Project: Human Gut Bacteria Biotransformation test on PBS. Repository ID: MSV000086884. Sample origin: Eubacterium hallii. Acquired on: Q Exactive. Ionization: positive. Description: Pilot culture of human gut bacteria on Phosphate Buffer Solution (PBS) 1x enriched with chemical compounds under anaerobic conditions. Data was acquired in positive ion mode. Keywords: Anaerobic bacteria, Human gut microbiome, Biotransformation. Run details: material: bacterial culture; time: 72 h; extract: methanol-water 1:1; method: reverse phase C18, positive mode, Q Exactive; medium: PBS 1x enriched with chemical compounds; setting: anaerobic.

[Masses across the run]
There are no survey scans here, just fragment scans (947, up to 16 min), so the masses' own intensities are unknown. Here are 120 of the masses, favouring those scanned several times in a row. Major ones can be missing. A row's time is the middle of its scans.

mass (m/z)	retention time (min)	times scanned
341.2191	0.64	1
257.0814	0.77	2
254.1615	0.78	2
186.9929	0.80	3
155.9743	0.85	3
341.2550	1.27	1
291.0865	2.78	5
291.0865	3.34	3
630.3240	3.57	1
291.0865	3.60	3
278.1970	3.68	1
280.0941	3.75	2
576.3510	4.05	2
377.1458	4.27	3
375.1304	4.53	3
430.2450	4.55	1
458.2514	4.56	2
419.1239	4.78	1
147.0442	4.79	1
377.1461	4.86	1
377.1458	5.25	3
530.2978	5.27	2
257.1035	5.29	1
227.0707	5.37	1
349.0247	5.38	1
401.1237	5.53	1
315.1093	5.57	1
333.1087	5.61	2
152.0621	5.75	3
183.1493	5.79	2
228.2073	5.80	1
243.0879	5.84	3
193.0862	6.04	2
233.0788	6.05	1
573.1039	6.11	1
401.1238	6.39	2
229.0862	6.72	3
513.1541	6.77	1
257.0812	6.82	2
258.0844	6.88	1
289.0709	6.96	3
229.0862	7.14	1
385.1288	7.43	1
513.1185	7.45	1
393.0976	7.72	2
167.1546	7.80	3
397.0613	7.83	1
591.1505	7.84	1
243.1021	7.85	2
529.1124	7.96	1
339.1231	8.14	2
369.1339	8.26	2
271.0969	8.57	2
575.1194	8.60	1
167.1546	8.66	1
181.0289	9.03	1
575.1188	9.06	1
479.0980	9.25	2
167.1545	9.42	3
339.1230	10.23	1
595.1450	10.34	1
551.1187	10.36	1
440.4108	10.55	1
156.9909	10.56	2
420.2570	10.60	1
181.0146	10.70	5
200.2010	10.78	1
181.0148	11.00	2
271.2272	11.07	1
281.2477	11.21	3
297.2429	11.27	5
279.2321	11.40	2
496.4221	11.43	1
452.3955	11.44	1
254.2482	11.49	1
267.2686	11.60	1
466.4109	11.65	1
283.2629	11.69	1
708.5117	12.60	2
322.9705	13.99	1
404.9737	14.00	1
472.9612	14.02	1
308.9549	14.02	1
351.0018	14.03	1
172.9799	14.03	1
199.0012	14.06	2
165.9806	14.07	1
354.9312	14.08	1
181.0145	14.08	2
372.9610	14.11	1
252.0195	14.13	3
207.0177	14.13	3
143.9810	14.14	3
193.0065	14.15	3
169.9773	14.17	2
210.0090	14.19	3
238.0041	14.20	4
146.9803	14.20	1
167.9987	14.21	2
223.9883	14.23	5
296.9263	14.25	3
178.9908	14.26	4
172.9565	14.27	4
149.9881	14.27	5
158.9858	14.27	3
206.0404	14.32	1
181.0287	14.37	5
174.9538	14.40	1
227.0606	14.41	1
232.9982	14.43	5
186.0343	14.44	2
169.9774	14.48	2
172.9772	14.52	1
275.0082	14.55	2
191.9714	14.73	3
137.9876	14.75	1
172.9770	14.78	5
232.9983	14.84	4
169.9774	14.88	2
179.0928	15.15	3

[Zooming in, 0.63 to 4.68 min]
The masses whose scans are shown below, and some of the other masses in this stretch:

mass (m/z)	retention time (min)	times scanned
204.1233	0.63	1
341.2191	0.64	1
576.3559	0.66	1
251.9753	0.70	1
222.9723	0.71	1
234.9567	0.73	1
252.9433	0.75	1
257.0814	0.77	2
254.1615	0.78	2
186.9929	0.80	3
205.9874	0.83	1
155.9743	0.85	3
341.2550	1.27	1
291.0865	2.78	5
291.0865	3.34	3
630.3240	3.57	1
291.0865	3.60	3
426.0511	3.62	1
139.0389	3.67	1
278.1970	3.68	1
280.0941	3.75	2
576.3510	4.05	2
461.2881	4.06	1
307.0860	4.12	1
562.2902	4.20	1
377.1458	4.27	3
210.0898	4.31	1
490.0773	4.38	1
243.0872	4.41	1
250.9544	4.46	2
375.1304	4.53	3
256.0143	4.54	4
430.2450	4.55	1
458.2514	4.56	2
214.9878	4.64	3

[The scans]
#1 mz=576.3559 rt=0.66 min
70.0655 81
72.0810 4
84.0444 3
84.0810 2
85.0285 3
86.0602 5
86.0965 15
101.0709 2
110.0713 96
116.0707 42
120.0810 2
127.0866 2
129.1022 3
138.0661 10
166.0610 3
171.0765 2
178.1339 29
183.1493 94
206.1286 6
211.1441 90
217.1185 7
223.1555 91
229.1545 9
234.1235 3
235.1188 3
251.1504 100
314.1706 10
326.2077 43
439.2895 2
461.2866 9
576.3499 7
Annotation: No confident match or formula.

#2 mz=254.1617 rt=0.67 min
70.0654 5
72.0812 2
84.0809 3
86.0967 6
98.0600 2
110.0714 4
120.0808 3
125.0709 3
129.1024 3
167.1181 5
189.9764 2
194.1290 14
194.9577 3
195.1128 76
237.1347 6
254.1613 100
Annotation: Tentatively Verpacamide A, NC(N)=NCCCC1NC(=O)C2CCCN2C1=O or a related isomer (C11H19N5O2, [M+H]+). Class: Carboxylic acids and derivatives.
Peak formulas, by exact mass: 254.1613 C11H20N5O2+ (precursor); 237.1347 C11H17N4O2+ (loss of NH3); 195.1128 C10H15N2O2+ (loss of CH5N3); 194.1290 C10H16N3O+ (loss of CH4N2O); 167.1181 C9H15N2O+ (loss of C2H5N3O); 120.0808 C8H10N+; 110.0714 C5H8N3+; 86.0967 C5H12N+; 84.0809 C5H10N+; 70.0654 C4H8N+

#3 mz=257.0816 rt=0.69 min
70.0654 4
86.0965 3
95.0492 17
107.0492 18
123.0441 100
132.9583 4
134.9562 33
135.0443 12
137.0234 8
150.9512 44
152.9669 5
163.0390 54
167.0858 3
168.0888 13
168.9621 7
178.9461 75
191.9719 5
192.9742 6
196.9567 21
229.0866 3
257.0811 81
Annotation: Tentatively Dihydrodaidzein, O=C1c2ccc(O)cc2OCC1c1ccc(O)cc1 (C15H12O4, [M+H]+). A better scan would help confirm this.
Possible structures for C15H12O4 [M+H]+ (probability): Dihydrodaidzein, O=C1c2ccc(O)cc2OCC1c1ccc(O)cc1, p=0.65; not listed, p=0.35
Peak formulas, by exact mass: 257.0811 C15H13O4+ (precursor); 163.0390 C9H7O3+ (loss of C6H6O); 137.0234 C7H5O3+; 135.0443 C8H7O2+; 123.0441 C7H7O2+; 107.0492 C7H7O+; 95.0492 C6H7O+

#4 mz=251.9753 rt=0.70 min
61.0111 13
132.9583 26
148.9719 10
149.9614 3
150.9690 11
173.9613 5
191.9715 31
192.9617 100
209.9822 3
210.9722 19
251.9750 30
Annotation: Likely inorganic or metal-containing ion.

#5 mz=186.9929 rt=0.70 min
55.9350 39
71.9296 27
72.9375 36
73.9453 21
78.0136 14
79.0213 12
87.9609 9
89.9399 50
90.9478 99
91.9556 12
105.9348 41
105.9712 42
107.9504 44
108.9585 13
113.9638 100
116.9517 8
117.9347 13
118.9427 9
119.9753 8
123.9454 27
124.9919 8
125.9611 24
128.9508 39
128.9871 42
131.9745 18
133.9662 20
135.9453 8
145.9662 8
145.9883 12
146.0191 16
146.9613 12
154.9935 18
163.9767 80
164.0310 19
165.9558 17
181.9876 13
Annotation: Likely inorganic or metal-containing ion.

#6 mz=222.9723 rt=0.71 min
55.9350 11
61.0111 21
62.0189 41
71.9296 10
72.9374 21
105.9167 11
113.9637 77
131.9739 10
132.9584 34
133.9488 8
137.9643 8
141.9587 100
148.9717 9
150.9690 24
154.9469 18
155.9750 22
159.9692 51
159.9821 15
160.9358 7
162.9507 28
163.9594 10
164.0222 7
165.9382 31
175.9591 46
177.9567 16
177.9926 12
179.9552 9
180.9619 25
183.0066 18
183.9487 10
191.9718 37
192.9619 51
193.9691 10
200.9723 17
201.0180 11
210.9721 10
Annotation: Likely inorganic or metal-containing ion.

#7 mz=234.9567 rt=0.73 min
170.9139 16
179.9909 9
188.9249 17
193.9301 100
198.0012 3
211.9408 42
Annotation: Likely inorganic or metal-containing ion.

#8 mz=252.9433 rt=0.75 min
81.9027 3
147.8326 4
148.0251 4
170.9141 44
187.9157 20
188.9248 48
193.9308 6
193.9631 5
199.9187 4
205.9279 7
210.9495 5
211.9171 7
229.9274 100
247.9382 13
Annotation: Likely inorganic or metal-containing ion.

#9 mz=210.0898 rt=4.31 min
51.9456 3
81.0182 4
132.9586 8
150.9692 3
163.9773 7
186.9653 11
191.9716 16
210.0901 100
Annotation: Likely inorganic or metal-containing ion.

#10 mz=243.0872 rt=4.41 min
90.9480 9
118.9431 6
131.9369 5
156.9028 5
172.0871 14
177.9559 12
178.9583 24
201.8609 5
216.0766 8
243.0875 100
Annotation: Ion formula probably C12H11N4O2+. A better scan would help confirm this.

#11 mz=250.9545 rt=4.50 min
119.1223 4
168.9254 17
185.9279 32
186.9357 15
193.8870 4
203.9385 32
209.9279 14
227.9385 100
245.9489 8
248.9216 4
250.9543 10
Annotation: Likely inorganic or metal-containing ion.

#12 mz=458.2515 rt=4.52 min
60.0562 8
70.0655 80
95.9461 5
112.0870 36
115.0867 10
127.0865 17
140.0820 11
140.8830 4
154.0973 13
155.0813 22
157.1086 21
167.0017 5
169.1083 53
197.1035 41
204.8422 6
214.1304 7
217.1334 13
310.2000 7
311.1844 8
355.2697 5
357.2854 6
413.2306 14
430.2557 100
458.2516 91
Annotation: Ion formula probably C22H32N7O4+. Class: Carboxylic acids and derivatives.
Possible structures for C22H31N7O4 [M+H]+ (probability): N=C(N)NCCCC1NC(=O)CNC(=O)C2CCCN2C(=O)C(Cc2ccccc2)NC1=O (in silico), p=0.08; N=C(N)NCCCC1NC(=O)C(Cc2ccccc2)NC(=O)C2CCCN2C(=O)CNC1=O (in silico), p=0.04; not listed, p=0.88
Peak formulas, by exact mass: 458.2516 C22H32N7O4+ (precursor); 430.2557 C21H32N7O3+ (loss of CO); 413.2306 C21H29N6O3+ (loss of CH3NO); 217.1334 C13H17N2O+; 214.1304 C8H16N5O2+; 197.1035 C8H13N4O2+; 169.1083 C7H13N4O+; 157.1086 C6H13N4O+; 155.0813 C7H11N2O2+; 154.0973 C7H12N3O+; 140.0820 C6H10N3O+; 127.0865 C6H11N2O+; 115.0867 C5H11N2O+; 112.0870 C5H10N3+; 70.0655 C4H8N+

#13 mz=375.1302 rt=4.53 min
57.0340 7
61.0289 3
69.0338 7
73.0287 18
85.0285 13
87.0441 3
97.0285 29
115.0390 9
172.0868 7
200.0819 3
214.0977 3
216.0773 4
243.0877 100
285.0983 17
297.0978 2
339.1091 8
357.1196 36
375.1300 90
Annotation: Ion C17H19N4O6+, likely [M+H]+ of C17H18N4O6; structure open. Class: Pteridines and derivatives.
Peak formulas, by exact mass: 375.1300 C17H19N4O6+ (precursor); 357.1196 C17H17N4O5+ (loss of H2O); 339.1091 C17H15N4O4+ (loss of 2 H2O); 285.0983 C14H13N4O3+ (loss of C3H6O3); 243.0877 C12H11N4O2+; 216.0773 C11H10N3O2+; 172.0868 C10H10N3+; 115.0390 C5H7O3+; 97.0285 C5H5O2+; 85.0285 C4H5O2+; 73.0287 C3H5O2+; 69.0338 C4H5O+; 57.0340 C3H5O+

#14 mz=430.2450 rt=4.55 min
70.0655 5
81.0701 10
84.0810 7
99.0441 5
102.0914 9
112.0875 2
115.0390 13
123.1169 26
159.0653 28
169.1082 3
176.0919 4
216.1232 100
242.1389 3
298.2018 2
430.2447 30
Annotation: Likely COC(=O)CCC(=O)OCCN1C(C)(C)CC(OC(=O)CCC(=O)OC)CC1(C)C (C21H35NO8, [M+H]+). Class: Carboxylic acids and derivatives.
Possible structures for C21H35NO8 [M+H]+ (probability): COC(=O)CCC(=O)OCCN1C(C)(C)CC(OC(=O)CCC(=O)OC)CC1(C)C, p=0.77; not listed, p=0.23
Peak formulas, by exact mass: 430.2447 C21H36NO8+ (precursor); 216.1232 C10H18NO4+; 159.0653 C7H11O4+ from *CCOC(=O)CCC(=O)OC; 123.1169 C9H15+; 115.0390 C5H7O3+ from *C(=O)CCC(=O)OC; 102.0914 C5H12NO+; 99.0441 C5H7O2+; 84.0810 C5H10N+ tetrahydropyridinium (piperidine type); 81.0701 C6H9+; 70.0655 C4H8N+

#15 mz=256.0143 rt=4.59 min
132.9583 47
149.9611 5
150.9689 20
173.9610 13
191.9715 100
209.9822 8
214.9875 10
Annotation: Likely inorganic or metal-containing ion.

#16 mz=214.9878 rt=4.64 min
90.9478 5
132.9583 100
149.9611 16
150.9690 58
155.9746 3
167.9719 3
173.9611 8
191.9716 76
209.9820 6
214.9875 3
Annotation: Likely inorganic or metal-containing ion.

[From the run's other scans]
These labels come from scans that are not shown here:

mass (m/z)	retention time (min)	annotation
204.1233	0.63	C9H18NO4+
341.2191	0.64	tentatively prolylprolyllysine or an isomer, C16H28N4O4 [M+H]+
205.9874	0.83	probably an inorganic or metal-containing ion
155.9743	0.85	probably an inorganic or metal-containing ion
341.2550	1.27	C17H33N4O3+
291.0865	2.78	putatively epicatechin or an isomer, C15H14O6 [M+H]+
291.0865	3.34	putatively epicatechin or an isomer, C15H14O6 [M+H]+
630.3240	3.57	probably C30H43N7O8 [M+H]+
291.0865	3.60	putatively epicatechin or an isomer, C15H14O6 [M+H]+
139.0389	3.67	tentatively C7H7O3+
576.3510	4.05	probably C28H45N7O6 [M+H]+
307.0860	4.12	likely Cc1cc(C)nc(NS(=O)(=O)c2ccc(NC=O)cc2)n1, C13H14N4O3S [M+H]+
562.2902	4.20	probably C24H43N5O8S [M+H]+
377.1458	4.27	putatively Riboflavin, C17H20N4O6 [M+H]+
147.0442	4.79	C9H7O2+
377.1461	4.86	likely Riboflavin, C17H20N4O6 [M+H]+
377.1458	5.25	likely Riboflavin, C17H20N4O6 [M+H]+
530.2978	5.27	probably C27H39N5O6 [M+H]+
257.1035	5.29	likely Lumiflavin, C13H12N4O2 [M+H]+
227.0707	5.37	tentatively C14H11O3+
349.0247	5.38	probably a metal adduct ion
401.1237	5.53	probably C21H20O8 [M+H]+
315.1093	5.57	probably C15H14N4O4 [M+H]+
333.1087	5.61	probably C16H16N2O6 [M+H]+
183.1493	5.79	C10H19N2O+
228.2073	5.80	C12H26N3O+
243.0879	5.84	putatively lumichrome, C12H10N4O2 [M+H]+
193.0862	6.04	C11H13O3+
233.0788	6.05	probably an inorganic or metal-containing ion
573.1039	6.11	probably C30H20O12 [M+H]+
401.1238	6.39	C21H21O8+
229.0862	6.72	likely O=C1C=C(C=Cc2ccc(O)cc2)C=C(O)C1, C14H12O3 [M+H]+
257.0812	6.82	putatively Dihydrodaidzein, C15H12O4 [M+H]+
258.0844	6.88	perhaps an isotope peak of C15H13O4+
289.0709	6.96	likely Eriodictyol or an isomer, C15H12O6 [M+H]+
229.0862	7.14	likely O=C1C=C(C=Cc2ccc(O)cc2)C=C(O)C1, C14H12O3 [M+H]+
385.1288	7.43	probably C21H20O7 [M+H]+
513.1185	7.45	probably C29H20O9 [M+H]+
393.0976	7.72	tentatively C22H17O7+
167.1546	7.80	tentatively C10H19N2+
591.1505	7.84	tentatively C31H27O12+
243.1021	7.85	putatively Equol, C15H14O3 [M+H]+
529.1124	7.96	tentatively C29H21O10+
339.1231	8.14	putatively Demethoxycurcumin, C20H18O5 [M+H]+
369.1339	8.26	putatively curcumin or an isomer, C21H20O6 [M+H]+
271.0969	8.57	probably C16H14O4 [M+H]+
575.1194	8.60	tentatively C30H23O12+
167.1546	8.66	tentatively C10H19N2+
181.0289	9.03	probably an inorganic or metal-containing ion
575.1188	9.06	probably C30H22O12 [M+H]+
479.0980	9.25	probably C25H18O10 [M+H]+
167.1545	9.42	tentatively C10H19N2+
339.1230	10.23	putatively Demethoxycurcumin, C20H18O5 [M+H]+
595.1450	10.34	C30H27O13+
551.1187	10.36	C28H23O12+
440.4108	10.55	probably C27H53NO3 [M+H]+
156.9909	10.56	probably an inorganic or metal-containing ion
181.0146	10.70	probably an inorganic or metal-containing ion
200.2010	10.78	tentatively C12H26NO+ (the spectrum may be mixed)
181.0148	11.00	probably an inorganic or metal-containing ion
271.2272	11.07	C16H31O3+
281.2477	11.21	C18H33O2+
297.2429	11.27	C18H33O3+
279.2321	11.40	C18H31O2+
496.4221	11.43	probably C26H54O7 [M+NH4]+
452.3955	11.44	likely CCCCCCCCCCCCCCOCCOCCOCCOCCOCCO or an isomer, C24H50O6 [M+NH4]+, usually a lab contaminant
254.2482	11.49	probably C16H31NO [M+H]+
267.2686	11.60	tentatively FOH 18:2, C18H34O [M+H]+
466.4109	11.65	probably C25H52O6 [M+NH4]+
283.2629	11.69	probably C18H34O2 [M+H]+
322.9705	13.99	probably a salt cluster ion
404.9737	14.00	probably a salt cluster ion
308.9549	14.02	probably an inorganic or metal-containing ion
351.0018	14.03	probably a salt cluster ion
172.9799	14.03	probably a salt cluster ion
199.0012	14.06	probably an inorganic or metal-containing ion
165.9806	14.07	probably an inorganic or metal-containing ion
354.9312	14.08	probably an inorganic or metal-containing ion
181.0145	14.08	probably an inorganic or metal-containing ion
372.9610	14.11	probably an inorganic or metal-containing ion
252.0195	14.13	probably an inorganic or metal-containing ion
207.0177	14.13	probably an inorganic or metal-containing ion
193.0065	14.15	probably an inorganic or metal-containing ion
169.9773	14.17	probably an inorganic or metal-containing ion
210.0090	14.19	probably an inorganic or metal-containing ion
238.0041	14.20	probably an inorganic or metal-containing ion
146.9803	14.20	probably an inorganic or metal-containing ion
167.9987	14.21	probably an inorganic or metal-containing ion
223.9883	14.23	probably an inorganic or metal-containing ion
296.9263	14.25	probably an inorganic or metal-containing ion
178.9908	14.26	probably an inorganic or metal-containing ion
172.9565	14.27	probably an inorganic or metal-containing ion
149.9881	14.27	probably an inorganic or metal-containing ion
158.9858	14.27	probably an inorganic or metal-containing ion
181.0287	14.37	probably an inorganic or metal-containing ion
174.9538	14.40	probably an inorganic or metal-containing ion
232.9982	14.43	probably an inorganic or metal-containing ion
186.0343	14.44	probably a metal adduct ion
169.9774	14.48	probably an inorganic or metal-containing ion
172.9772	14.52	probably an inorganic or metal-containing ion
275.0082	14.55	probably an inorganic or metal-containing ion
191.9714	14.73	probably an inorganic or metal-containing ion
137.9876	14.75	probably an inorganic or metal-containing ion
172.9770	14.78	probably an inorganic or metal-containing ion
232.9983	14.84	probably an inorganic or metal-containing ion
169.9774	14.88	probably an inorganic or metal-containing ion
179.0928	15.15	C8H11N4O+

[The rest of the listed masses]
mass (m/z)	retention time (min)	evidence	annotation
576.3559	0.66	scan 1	unlabelled
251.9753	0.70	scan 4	probably an inorganic or metal-containing ion
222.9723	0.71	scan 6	probably an inorganic or metal-containing ion
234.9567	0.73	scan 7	probably an inorganic or metal-containing ion
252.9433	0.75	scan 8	probably an inorganic or metal-containing ion
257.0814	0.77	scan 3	tentatively Dihydrodaidzein, C15H12O4 [M+H]+
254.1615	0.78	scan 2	tentatively Verpacamide A or an isomer, C11H19N5O2 [M+H]+
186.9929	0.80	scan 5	probably an inorganic or metal-containing ion
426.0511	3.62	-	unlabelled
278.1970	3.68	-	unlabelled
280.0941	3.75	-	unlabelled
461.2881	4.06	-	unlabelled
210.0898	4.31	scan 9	probably an inorganic or metal-containing ion
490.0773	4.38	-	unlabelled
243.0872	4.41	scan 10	tentatively C12H11N4O2+
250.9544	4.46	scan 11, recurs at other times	probably an inorganic or metal-containing ion (perhaps background, or a peak's tail)
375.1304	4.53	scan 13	probably C17H18N4O6 [M+H]+
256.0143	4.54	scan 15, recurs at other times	probably an inorganic or metal-containing ion (perhaps background, or a peak's tail)
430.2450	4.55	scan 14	likely COC(=O)CCC(=O)OCCN1C(C)(C)CC(OC(=O)CCC(=O)OC)CC1(C)C, C21H35NO8 [M+H]+, usually a lab contaminant
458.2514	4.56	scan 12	tentatively C22H32N7O4+
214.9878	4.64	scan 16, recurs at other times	probably an inorganic or metal-containing ion (perhaps background, or a peak's tail)
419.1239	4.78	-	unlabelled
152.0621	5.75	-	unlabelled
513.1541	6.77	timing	probably [2M+H]+ of the molecule that gives 257.0812 (putatively Dihydrodaidzein)
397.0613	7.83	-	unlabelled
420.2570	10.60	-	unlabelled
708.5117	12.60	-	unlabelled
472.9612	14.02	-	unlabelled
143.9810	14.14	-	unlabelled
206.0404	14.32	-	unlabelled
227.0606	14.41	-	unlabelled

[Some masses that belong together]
- At 6.82 min, 2 masses probably come from one molecule, putatively Dihydrodaidzein (C15H12O4): 257.0812 [M+H]+ and 513.1541 [2M+H]+.